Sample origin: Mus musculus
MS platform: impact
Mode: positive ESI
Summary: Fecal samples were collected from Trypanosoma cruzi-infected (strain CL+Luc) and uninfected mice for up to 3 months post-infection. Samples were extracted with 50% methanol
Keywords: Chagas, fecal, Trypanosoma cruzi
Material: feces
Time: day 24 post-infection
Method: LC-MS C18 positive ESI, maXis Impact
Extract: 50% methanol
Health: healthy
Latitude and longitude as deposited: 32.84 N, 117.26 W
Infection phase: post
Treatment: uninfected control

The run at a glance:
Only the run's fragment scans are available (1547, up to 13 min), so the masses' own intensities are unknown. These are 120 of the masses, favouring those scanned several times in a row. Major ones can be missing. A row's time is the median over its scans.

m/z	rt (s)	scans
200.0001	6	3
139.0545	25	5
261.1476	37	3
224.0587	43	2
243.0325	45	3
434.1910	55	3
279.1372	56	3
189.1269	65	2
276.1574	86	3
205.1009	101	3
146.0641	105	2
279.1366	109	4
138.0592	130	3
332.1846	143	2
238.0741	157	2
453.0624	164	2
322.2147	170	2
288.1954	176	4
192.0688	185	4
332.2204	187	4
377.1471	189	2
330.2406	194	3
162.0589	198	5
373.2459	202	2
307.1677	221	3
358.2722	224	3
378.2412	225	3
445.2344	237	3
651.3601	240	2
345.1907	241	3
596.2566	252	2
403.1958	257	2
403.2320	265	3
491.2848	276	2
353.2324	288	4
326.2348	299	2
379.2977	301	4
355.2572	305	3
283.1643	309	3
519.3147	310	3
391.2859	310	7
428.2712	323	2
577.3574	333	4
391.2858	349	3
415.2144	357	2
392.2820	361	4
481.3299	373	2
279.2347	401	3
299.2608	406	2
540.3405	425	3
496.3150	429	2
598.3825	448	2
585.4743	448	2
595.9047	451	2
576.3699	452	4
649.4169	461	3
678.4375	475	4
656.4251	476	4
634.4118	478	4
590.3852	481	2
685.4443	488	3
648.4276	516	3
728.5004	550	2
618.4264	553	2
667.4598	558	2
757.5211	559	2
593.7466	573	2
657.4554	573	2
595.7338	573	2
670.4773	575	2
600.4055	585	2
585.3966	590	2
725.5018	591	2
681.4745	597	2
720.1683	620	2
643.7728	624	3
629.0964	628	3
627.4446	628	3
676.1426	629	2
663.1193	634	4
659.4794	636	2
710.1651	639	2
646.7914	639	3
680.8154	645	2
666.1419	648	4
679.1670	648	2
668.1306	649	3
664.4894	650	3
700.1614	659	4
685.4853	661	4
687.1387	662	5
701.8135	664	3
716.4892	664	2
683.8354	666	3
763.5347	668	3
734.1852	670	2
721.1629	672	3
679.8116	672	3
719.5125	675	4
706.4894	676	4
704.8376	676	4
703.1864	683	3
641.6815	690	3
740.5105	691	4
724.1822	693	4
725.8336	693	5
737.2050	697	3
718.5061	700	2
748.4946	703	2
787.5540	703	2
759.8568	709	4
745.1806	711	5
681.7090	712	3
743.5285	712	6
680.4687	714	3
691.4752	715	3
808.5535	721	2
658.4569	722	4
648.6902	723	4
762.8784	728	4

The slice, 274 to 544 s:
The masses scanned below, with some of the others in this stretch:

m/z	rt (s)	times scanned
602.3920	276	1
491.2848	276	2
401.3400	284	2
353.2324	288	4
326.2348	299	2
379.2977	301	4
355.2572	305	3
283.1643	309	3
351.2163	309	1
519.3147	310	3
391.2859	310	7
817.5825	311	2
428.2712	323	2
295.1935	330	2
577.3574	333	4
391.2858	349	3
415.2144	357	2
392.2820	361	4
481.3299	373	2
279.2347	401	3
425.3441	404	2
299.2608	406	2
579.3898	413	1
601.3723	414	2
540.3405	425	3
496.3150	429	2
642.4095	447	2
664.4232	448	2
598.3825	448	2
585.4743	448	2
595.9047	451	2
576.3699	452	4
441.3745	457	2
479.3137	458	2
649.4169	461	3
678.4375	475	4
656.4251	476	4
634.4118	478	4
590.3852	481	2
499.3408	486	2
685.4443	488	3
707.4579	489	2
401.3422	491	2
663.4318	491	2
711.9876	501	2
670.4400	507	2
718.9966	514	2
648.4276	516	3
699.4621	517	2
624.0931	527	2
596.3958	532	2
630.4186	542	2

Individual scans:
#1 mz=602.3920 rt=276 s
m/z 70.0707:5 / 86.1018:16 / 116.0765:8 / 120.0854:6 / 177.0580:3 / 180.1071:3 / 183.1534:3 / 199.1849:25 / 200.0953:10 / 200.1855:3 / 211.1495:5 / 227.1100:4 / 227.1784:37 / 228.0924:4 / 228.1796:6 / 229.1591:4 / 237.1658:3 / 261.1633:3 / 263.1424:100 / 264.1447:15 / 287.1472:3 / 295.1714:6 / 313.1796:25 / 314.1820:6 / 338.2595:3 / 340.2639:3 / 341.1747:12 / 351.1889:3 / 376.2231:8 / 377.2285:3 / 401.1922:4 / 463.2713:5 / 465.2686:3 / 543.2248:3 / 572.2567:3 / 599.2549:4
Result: Likely formula C32H51N5O6 ([M+H]+, ion C32H52N5O6+). Estimated probability 0.91. Likely class: Polypeptides.
Structure candidates for C32H51N5O6 [M+H]+, most likely first:
- CCC(C)C(N)C(=O)NC(C(=O)NC(C(=O)N1CCCC1C(=O)NC(Cc1ccccc1)C(=O)O)C(C)CC)C(C)CC (in silico), p=0.11
- not listed, p=0.89
Fragment ions:
- 200.0953 C10H10N5+
- 211.1495 C16H19+
- 227.1784 C12H23N2O2+
- 295.1714 C20H23O2+

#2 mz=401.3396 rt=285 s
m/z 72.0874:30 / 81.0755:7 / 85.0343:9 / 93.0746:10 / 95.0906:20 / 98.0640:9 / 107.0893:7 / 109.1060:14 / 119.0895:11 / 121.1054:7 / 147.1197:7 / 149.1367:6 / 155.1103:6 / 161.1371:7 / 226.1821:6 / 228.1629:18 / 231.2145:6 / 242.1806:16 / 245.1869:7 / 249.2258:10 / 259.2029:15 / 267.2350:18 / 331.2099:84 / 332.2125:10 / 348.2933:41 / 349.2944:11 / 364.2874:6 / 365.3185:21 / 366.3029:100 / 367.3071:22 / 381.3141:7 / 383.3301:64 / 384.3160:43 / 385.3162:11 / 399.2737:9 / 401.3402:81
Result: Likely formula C22H44N2O4 ([M+H]+, ion C22H45N2O4+). Estimated probability 0.93.
Fragment ions:
- 226.1821 C13H24NO2+
- 228.1629 C12H22NO3+
- 245.1869 C12H25N2O3+
- 259.2029 C13H27N2O3+
- 267.2350 C17H31O2+
- 348.2933 C22H38NO2+ loss of 2 H2O + NH3
- 365.3185 C22H41N2O2+ loss of 2 H2O
- 366.3029 C22H40NO3+ loss of H2O + NH3
- 383.3301 C22H43N2O3+ loss of H2O
- 384.3160 C22H42NO4+ loss of NH3
- 401.3402 C22H45N2O4+ (precursor)

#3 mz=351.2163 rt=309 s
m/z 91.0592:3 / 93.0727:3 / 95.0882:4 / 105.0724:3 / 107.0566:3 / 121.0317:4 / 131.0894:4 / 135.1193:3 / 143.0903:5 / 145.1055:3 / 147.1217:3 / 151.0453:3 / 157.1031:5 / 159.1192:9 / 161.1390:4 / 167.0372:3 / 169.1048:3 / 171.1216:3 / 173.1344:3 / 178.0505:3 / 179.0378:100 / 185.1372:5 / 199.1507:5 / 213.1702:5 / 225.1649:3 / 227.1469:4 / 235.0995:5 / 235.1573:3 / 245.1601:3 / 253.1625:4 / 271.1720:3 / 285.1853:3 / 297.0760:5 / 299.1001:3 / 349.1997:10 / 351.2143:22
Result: Tentative composition C20H31O5+. This scan alone may not settle the call. Much of the strong signal is not assigned to this ion.

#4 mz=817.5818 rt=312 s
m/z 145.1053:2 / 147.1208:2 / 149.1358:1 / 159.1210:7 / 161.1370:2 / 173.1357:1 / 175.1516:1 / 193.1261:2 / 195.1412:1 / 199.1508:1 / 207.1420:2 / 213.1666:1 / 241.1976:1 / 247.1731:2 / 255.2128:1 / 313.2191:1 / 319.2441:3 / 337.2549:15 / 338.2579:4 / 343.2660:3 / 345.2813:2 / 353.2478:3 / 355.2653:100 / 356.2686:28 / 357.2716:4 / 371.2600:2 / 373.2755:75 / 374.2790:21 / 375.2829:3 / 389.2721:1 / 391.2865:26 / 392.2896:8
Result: Tentative composition C48H81O10+. Estimated probability 0.72.
Fragment ions:
- 337.2549 C24H33O+
- 355.2653 C24H35O2+
- 373.2755 C24H37O3+
- 391.2865 C24H39O4+

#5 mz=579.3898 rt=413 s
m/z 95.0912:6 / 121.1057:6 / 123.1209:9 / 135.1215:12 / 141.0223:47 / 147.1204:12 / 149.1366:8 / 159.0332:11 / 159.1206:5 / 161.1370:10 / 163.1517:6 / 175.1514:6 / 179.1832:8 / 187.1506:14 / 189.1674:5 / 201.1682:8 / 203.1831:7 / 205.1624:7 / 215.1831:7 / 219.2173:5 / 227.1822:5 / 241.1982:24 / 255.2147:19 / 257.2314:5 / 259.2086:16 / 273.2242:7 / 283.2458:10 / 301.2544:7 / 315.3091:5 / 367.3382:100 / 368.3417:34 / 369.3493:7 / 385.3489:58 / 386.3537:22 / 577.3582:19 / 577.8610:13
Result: Composition C33H55O8+; not identified further. Estimated probability 0.99. Likely class: Steroids and steroid derivatives.
Fragment ions:
- 187.1506 C14H19+
- 227.1822 C17H23+
- 241.1982 C18H25+
- 255.2147 C19H27+
- 259.2086 C18H27O+
- 273.2242 C19H29O+
- 283.2458 C21H31+
- 301.2544 C21H33O+
- 315.3091 C23H39+
- 367.3382 C27H43+
- 385.3489 C27H45O+

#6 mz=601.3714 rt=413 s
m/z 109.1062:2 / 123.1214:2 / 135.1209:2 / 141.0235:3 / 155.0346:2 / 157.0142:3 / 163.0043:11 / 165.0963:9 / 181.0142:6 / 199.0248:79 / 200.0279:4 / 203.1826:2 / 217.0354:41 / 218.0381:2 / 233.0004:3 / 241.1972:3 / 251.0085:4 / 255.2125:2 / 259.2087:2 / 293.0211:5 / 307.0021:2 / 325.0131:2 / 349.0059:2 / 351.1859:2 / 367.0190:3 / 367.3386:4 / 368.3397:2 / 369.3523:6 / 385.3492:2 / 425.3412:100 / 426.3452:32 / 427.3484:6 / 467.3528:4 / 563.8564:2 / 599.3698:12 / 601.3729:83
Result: Composition C33H54NaO8+; not identified further. Estimated probability 0.97. Likely class: Steroids and steroid derivatives. Another ion of the same compound would help confirm this.
Fragment ions:
- 181.0142 C8H5O5+
- 199.0248 C8H7O6+
- 217.0354 C8H9O7+
- 425.3412 C27H46NaO2+

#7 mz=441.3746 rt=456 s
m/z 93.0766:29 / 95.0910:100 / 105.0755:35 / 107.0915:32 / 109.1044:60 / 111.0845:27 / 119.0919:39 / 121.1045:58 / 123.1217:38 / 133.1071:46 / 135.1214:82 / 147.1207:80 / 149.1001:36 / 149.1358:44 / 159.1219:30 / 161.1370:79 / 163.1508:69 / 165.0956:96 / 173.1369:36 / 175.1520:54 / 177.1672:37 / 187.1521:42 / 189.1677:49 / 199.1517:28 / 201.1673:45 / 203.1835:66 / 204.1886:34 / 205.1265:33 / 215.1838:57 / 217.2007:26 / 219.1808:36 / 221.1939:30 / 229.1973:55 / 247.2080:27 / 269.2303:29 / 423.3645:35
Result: Composition C30H49O2+; not identified further. This scan alone may not settle the call. Much of the strong signal is not assigned to this ion.

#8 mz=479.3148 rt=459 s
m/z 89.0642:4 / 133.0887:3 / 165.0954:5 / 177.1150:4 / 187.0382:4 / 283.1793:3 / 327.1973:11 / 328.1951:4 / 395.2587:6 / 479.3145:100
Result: Tentative composition C29H44NaO4+. This scan alone may not settle the call.

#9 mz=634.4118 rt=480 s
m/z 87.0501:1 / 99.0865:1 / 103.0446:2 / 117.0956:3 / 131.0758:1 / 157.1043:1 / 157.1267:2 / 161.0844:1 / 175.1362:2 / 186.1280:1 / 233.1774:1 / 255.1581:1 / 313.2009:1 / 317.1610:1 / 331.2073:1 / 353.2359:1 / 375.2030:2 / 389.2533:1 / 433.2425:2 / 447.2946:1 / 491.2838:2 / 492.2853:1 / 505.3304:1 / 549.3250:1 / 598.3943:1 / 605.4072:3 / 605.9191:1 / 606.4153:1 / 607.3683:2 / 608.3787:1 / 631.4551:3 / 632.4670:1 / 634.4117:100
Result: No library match. Formula: undetermined. Neutral losses: CO to 606.4153, 2 H2O to 598.3943.

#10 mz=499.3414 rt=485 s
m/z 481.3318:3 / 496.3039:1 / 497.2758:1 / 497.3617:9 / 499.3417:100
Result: Tentative composition C29H48NaO5+. This scan alone may not settle the call.

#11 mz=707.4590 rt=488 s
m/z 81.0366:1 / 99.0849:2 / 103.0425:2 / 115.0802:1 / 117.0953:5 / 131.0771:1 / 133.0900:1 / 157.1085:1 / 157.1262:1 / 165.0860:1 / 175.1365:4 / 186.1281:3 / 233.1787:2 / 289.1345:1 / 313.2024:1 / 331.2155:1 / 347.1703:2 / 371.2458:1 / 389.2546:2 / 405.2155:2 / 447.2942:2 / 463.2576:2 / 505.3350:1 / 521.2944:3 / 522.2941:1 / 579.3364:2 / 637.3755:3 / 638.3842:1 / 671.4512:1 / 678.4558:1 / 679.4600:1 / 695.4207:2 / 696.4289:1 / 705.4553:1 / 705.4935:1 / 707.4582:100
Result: Tentative composition C34H68NaO13+. This scan alone may not settle the call.

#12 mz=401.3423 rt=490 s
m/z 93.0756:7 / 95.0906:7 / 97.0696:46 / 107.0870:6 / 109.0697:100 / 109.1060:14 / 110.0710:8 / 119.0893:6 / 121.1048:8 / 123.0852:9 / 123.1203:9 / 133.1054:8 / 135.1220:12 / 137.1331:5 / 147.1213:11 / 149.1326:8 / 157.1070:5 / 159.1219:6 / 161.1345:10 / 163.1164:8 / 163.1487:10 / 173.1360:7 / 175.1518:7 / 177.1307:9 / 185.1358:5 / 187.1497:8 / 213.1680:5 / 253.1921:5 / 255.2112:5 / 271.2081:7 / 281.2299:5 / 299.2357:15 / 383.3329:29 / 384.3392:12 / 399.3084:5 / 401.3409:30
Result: Likely formula C27H44O2 ([M+H]+, ion C27H45O2+). Much of the strong signal is not assigned to this ion.

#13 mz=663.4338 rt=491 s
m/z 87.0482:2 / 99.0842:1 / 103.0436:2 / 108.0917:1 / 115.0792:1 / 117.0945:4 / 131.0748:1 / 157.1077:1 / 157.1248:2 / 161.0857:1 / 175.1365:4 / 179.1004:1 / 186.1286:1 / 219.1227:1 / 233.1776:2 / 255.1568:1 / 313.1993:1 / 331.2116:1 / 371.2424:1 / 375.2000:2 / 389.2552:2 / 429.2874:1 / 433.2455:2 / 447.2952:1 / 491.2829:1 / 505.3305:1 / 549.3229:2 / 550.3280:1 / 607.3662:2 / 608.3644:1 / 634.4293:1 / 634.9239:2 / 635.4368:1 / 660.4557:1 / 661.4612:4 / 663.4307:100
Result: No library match. Formula: undetermined. Neutral losses: CO to 635.4368.

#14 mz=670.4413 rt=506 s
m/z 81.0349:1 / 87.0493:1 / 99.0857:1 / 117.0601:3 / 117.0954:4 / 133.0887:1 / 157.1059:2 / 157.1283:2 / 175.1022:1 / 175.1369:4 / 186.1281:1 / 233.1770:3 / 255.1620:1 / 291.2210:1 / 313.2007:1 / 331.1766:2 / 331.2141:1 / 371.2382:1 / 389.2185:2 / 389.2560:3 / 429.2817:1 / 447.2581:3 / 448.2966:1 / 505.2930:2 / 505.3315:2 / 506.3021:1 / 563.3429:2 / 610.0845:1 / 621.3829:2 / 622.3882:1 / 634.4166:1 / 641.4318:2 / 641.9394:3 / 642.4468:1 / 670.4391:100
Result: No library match. Formula: undetermined. Neutral losses: CO to 642.4468, 2 H2O to 634.4166.

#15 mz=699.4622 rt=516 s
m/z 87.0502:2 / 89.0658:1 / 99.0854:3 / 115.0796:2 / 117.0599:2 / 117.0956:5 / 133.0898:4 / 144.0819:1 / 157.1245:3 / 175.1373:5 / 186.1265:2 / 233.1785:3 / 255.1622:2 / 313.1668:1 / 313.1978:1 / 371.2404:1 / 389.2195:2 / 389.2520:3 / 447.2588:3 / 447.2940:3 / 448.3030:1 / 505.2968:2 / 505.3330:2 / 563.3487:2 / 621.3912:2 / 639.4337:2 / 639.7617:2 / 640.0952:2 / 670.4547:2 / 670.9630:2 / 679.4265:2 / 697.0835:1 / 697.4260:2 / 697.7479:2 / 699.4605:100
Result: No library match. Formula: undetermined.

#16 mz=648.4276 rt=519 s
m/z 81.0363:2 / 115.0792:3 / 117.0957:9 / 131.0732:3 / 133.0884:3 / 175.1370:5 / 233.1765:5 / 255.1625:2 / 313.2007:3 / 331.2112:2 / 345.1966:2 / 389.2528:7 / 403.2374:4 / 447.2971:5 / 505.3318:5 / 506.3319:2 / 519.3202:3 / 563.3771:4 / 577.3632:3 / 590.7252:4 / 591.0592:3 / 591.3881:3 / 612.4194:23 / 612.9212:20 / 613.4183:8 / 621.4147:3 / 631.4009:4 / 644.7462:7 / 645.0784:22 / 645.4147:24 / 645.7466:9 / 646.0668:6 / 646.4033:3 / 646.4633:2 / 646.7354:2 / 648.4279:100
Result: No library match. Formula: undetermined. Neutral losses: NH3 to 631.4009, HCN to 621.4147.

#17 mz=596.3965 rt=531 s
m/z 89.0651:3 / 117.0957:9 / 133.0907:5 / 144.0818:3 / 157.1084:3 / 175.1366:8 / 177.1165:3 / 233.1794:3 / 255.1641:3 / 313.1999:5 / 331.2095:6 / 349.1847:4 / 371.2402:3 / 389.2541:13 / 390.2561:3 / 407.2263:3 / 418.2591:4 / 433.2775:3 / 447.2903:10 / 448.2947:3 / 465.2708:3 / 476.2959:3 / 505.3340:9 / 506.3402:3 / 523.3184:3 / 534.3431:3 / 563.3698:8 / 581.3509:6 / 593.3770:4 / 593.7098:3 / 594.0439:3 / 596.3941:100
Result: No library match. Formula: undetermined. Neutral losses: C3H9NO2 to 505.3340.

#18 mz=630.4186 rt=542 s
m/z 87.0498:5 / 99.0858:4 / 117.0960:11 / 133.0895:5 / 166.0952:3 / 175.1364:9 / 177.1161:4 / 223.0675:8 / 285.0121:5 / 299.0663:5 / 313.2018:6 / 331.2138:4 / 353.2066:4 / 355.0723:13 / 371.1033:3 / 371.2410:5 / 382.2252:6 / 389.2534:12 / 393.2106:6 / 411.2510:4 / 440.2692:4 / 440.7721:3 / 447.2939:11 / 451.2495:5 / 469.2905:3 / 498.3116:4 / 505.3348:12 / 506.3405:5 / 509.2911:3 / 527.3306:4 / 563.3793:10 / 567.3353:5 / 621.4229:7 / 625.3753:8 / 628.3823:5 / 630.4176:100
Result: Likely siloxane background ion. This scan alone may not settle the call. Estimated probability 0.93.

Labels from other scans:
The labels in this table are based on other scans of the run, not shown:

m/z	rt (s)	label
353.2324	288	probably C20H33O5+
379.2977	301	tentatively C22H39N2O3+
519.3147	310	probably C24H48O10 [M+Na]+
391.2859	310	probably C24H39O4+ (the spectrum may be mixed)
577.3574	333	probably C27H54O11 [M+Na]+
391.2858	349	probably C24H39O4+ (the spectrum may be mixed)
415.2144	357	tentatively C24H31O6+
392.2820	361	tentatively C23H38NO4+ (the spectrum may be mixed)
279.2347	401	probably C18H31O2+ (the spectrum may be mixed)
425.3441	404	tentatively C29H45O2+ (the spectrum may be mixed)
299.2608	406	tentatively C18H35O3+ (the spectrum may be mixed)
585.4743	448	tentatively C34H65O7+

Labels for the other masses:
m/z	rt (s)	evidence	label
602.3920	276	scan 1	probably C32H51N5O6 [M+H]+
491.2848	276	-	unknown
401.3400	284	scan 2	probably C22H44N2O4 [M+H]+
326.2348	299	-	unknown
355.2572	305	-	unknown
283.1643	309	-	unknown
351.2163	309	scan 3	tentatively C20H31O5+ (the spectrum may be mixed)
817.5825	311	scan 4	tentatively C48H81O10+
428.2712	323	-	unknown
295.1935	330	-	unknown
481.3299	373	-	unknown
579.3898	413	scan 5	C33H55O8+
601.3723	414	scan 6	probably C33H54NaO8+
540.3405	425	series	probably an ethoxylated polymer, one of a series 44.026 Da apart in neutral mass
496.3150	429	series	probably an ethoxylated polymer, one of a series 44.026 Da apart in neutral mass
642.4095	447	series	probably an ethoxylated polymer, one of a series 44.026 Da apart in neutral mass
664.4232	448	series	probably an ethoxylated polymer, one of a series 44.026 Da apart in neutral mass
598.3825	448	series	probably an ethoxylated polymer, one of a series 44.026 Da apart in neutral mass
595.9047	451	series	probably an ethoxylated polymer, one of a series 44.026 Da apart in neutral mass
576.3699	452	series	probably an ethoxylated polymer, one of a series 44.026 Da apart in neutral mass
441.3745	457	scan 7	probably C30H49O2+ (the spectrum may be mixed)
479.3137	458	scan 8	tentatively C29H44NaO4+
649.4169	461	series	probably an ethoxylated polymer, one of a series 44.026 Da apart in neutral mass
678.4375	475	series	probably an ethoxylated polymer, one of a series 44.026 Da apart in neutral mass
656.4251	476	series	probably an ethoxylated polymer, one of a series 44.026 Da apart in neutral mass
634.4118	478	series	probably an ethoxylated polymer, one of a series 44.026 Da apart in neutral mass
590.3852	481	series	probably an ethoxylated polymer, one of a series 44.026 Da apart in neutral mass
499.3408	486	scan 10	tentatively C29H48NaO5+
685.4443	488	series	probably an ethoxylated polymer, one of a series 44.026 Da apart in neutral mass
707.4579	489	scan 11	tentatively C34H68NaO13+, in a PEG-type series, so probably a contaminant
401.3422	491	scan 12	probably C27H44O2 [M+H]+ (the spectrum may be mixed)
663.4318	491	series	probably an ethoxylated polymer, one of a series 44.026 Da apart in neutral mass
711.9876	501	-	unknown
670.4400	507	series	probably an ethoxylated polymer, one of a series 44.026 Da apart in neutral mass
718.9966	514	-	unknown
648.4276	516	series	probably an ethoxylated polymer, one of a series 44.026 Da apart in neutral mass
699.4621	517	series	probably an ethoxylated polymer, one of a series 44.026 Da apart in neutral mass
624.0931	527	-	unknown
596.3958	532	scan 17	unknown
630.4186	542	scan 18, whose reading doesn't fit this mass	unknown